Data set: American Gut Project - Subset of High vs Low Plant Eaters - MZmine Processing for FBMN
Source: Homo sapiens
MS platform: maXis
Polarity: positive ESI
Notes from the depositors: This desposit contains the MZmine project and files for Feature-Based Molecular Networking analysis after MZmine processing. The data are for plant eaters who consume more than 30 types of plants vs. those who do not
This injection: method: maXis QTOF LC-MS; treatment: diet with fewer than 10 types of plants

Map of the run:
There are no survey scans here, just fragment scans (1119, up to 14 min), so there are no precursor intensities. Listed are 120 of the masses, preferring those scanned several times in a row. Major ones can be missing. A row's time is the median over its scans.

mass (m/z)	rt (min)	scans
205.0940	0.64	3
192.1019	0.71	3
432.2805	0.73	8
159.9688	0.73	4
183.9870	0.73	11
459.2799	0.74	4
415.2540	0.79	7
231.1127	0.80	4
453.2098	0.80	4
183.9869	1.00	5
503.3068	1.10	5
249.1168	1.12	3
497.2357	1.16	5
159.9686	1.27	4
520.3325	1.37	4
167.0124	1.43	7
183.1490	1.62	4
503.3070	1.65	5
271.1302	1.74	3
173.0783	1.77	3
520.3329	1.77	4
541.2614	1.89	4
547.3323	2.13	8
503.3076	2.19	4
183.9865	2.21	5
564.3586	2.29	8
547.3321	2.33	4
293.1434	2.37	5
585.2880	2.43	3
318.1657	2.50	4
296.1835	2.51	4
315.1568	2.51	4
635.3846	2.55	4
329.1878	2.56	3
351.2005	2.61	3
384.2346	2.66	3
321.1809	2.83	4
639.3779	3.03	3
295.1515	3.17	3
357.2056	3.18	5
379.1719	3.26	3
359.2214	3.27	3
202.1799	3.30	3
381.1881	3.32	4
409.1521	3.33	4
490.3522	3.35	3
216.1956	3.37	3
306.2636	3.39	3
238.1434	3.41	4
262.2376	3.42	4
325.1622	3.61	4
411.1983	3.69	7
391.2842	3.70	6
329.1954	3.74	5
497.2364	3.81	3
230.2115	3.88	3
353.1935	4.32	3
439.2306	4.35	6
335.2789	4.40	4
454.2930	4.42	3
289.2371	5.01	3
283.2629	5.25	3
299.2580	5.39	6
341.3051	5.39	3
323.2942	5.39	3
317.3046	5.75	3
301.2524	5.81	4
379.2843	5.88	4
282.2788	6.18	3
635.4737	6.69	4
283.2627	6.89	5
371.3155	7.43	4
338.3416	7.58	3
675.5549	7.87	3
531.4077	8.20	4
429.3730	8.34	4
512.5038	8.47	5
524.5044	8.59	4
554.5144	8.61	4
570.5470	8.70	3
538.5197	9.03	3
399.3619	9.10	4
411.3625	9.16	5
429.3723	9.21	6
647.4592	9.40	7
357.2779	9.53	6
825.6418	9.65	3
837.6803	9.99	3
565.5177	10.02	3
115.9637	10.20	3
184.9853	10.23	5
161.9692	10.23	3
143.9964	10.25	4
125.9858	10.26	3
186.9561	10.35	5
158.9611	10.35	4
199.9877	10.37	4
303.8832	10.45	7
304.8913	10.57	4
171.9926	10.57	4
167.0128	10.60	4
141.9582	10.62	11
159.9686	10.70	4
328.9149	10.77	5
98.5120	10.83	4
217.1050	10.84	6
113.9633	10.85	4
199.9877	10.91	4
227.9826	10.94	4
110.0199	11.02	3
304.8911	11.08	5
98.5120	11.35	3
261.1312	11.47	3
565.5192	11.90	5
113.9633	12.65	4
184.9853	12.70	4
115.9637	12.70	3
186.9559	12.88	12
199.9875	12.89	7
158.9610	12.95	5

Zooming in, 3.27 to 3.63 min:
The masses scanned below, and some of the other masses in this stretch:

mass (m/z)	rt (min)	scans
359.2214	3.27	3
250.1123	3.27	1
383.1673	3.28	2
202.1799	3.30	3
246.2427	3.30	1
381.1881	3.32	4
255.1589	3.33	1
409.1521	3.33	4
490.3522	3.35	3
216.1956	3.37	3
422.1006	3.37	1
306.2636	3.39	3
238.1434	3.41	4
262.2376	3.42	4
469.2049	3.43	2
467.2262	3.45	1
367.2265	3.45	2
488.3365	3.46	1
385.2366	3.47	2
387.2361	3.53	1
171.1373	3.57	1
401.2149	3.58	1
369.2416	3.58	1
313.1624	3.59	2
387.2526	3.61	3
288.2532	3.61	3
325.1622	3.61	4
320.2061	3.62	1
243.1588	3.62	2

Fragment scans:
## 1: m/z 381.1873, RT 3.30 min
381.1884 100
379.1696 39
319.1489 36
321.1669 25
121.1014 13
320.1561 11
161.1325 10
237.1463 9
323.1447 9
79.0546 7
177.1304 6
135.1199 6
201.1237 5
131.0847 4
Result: Best ion formula, uncertain: C18H30NaO7+. A better scan would help confirm this.

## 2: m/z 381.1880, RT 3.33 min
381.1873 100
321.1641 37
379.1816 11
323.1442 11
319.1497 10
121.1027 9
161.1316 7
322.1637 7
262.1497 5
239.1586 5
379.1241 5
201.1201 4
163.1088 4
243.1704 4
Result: Best ion formula, uncertain: C18H30NaO7+. A better scan would help confirm this.

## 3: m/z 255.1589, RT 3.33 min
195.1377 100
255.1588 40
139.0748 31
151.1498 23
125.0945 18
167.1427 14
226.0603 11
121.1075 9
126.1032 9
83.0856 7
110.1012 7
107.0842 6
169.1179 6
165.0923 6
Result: Best ion formula, uncertain: C14H23O4+.
Peak assignments: 83.0856 C6H11+; 139.0748 C8H11O2+; 167.1427 C11H19O+ (C3H4O3 lost); 195.1377 C12H19O2+ (C2H4O2 lost); 255.1588 C14H23O4+ precursor

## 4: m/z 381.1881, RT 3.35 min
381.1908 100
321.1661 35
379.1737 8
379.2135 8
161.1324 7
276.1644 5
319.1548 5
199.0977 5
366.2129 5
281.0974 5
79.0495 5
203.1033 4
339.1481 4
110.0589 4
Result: Losses from the precursor: C2H4O2 to 321.1661. Fragments with one fitting formula: 161.1324 C12H17+.

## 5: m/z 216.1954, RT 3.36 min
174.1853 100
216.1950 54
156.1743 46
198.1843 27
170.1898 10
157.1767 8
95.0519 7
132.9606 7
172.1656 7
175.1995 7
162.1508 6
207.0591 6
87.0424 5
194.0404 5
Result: Ion C12H26NO2+, likely [M+H]+ of C12H25NO2; structure open. A better scan would help confirm this.
Candidates for C12H25NO2 [M+H]+, with the chance of each: 13% CC(=O)NCCCCCCCCCCO (in silico); 4% CCCCCCCCN(CCO)C(C)=O (in silico); 83% not listed
Peak assignments: 156.1743 C10H22N+ (C2H4O2 lost); 170.1898 C11H24N+ (CH2O2 lost); 174.1853 C10H24NO+ (C2H2O lost); 198.1843 C12H24NO+ (H2O lost); 216.1950 C12H26NO2+ precursor

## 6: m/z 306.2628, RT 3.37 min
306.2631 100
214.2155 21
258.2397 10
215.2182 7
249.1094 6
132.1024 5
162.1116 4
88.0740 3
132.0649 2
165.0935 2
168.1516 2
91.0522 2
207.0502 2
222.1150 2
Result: Best ion formula, uncertain: C16H36NO4+. A better scan would help confirm this.

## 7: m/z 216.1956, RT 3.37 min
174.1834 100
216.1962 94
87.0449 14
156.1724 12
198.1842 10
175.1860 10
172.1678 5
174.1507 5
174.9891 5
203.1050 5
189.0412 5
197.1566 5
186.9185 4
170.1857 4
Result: The ion is C12H26NO2+. A better scan would help confirm this.

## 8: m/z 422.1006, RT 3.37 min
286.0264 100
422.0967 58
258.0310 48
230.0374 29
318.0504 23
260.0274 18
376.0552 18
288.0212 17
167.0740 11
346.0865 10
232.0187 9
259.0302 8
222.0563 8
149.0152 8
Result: Likely O-Des[2-aminoethyl]-O-carboxymethyl dehydroamlodipine, CCOC(=O)c1c(COCC(=O)O)nc(C)c(C(=O)OC)c1-c1ccccc1Cl (C20H20ClNO7, [M+H]+).
Candidates for C20H20ClNO7 [M+H]+, with the chance of each: 85% O-Des[2-aminoethyl]-O-carboxymethyl dehydroamlodipine, CCOC(=O)c1c(COCC(=O)O)nc(C)c(C(=O)OC)c1-c1ccccc1Cl; 15% not listed
Peak assignments: 149.0152 C9H6Cl+; 230.0374 C13H9ClNO+; 258.0310 C14H9ClNO2+; 286.0264 C15H9ClNO3+; 318.0504 C16H13ClNO4+; 422.0967 C20H21ClNO7+ precursor

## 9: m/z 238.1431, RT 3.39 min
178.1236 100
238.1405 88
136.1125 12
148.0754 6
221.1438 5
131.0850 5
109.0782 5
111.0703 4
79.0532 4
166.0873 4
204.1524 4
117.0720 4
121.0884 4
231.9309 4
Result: Fragments with one fitting formula: 136.1125 C9H14N+, 131.0850 C10H11+.

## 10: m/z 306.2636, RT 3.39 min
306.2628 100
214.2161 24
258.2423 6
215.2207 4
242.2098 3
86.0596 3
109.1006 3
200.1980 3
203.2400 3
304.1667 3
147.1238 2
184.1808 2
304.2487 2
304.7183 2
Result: Best ion formula, uncertain: C16H36NO4+.
Peak assignments: 86.0596 C4H8NO+; 109.1006 C8H13+; 214.2161 C13H28NO+ (C3H8O3 lost); 242.2098 C14H28NO2+; 258.2423 C15H32NO2+ (CH4O2 lost); 306.2628 C16H36NO4+ precursor

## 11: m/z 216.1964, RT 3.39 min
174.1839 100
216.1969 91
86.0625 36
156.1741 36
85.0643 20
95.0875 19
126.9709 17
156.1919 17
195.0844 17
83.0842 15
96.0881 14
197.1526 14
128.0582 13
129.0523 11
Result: Losses from the precursor: C2H4O2 to 156.1741. Fragments with one fitting formula: 156.1741 C10H22N+.

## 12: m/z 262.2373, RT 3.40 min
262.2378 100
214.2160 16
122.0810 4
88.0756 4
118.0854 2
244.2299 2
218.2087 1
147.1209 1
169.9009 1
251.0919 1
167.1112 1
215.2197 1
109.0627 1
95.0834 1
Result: Best ion formula, uncertain: C14H32NO3+. A better scan would help confirm this.
Peak assignments: 88.0756 C4H10NO+; 118.0854 C5H12NO2+; 122.0810 C4H12NO3+; 214.2160 C13H28NO+ (CH4O2 lost); 262.2378 C14H32NO3+ precursor

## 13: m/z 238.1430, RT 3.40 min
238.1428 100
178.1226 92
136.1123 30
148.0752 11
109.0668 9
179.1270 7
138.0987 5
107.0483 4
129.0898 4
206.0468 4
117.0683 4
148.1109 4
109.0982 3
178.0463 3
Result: Ion C13H20NO3+, likely [M+H]+ of C13H19NO3; structure open.
Peak assignments: 107.0483 C7H7O+; 129.0898 C7H13O2+; 136.1123 C9H14N+; 148.0752 C9H10NO+ (C4H10O2 lost); 178.1226 C11H16NO+ (C2H4O2 lost); 238.1428 C13H20NO3+ precursor

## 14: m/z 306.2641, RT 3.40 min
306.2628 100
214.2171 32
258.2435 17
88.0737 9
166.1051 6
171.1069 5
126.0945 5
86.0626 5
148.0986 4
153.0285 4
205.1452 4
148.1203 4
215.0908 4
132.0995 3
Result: Best ion formula, uncertain: C16H36NO4+.

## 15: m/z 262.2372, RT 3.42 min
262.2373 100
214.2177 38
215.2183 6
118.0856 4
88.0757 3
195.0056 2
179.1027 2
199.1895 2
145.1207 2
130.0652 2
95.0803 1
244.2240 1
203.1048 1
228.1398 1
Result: Best ion formula, uncertain: C14H32NO3+. A better scan would help confirm this.

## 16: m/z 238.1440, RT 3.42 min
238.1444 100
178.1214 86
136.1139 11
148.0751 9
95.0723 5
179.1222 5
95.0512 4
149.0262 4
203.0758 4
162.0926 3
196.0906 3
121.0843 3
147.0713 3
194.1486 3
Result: Ion C13H20NO3+, likely [M+H]+ of C13H19NO3; structure open. A better scan would help confirm this.
Peak assignments: 148.0751 C9H10NO+ (C4H10O2 lost); 178.1214 C11H16NO+ (C2H4O2 lost); 238.1444 C13H20NO3+ precursor

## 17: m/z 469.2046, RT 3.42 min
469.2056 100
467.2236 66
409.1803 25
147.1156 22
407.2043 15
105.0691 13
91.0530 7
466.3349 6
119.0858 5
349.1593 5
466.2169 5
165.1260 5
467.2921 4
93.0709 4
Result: Fragments with one fitting formula: 119.0858 C9H11+, 105.0691 C8H9+.

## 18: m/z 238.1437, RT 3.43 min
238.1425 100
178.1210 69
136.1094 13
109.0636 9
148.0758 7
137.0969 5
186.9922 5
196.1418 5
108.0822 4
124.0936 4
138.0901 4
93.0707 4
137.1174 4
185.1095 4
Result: The ion is C13H20NO3+. A better scan would help confirm this.

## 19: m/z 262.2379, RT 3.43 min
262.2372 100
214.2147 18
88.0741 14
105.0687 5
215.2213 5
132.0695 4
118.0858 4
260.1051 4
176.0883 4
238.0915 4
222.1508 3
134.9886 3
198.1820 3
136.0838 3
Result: Best ion formula, uncertain: C14H32NO3+. A better scan would help confirm this.

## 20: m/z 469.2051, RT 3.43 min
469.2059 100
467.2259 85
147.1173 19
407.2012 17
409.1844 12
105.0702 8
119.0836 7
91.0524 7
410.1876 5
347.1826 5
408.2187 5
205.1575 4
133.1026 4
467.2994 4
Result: Losses from the precursor: C2H4O2 to 409.1844. Fragments with one fitting formula: 147.1173 C11H15+, 105.0702 C8H9+.

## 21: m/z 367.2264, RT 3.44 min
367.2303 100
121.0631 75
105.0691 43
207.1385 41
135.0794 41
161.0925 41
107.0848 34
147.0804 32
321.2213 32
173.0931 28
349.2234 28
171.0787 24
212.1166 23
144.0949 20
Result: Losses from the precursor: CH2O2 to 321.2213. Fragments with one fitting formula: 107.0848 C8H11+, 105.0691 C8H9+.

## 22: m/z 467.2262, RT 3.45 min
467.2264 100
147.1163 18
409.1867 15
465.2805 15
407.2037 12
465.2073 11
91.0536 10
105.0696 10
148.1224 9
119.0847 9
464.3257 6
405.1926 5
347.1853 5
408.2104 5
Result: Best ion formula, uncertain: C22H36NaO9+. A better scan would help confirm this.

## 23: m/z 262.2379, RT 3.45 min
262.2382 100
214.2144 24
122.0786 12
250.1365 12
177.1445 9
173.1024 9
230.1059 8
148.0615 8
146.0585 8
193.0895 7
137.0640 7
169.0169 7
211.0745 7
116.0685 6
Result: Best ion formula, uncertain: C14H32NO3+. A better scan would help confirm this.

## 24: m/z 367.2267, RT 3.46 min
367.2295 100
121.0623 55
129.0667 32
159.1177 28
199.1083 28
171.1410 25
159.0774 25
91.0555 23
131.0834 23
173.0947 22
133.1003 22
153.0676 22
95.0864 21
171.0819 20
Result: Fragments with one fitting formula: 133.1003 C10H13+.

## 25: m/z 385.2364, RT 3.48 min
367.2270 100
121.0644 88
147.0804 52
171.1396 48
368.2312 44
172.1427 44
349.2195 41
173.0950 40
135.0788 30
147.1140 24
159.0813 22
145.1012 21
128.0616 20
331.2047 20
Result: Best ion formula, uncertain: C24H33O4+.

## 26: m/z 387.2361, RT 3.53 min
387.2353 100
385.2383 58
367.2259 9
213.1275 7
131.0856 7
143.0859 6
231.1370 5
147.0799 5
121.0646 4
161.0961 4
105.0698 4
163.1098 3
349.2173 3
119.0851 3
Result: Fragments with one fitting formula: 143.0859 C11H11+, 131.0856 C10H11+, 121.0646 C8H9O+, 119.0851 C9H11+, 105.0698 C8H9+.

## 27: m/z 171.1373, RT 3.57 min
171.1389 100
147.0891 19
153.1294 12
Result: Best ion formula, uncertain: C10H19O2+. A better scan would help confirm this.

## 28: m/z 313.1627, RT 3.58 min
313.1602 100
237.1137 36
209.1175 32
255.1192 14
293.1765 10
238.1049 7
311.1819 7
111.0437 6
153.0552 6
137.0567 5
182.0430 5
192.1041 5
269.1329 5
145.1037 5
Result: Best ion formula, uncertain: C14H26NaO6+.

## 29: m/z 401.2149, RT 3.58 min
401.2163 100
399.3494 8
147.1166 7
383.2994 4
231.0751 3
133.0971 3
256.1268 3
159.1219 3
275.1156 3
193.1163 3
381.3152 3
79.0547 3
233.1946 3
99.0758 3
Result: The ion is C18H34NaO8+. A better scan would help confirm this.

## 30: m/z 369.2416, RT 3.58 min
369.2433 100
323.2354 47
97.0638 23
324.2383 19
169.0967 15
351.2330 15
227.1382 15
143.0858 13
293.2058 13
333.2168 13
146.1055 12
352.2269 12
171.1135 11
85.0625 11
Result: Best ion formula, uncertain: C24H33O3+.

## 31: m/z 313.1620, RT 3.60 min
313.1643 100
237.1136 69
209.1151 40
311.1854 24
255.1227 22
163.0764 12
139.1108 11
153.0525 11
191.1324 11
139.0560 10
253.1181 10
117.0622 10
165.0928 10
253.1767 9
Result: No annotation.

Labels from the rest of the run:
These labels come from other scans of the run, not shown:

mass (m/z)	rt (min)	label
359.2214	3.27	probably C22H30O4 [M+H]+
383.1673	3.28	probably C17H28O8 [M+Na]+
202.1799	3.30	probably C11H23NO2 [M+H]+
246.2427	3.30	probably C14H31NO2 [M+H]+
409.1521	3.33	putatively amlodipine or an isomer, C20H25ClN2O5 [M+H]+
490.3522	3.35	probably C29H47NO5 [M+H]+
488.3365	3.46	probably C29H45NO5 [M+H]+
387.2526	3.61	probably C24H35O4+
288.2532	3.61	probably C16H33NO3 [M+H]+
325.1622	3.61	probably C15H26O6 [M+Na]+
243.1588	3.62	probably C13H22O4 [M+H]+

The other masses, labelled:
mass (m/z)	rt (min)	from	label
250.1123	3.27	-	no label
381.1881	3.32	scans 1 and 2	tentatively C18H30NaO7+
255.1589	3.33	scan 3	tentatively C14H23O4+
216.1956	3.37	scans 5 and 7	probably C12H25NO2 [M+H]+
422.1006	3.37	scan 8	likely O-Des[2-aminoethyl]-O-carboxymethyl dehydroamlodipine, C20H20ClNO7 [M+H]+
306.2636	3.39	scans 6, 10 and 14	tentatively C16H36NO4+
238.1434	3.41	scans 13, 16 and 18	probably C13H19NO3 [M+H]+
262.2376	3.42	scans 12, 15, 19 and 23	tentatively C14H32NO3+
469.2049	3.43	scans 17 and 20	no label
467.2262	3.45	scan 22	tentatively C22H36NaO9+
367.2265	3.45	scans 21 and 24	no label
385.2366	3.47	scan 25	tentatively C24H33O4+
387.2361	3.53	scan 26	no label
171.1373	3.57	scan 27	tentatively C10H19O2+
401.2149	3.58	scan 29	probably C18H34NaO8+
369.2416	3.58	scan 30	tentatively C24H33O3+
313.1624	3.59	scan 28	tentatively C14H26NaO6+
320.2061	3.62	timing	probably [M+NH4]+ of the molecule that gives 325.1622 (C15H26O6)

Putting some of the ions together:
- At 3.61 min, 2 masses probably come from one molecule, C15H26O6: 325.1622 [M+Na]+ and 320.2061 [M+NH4]+.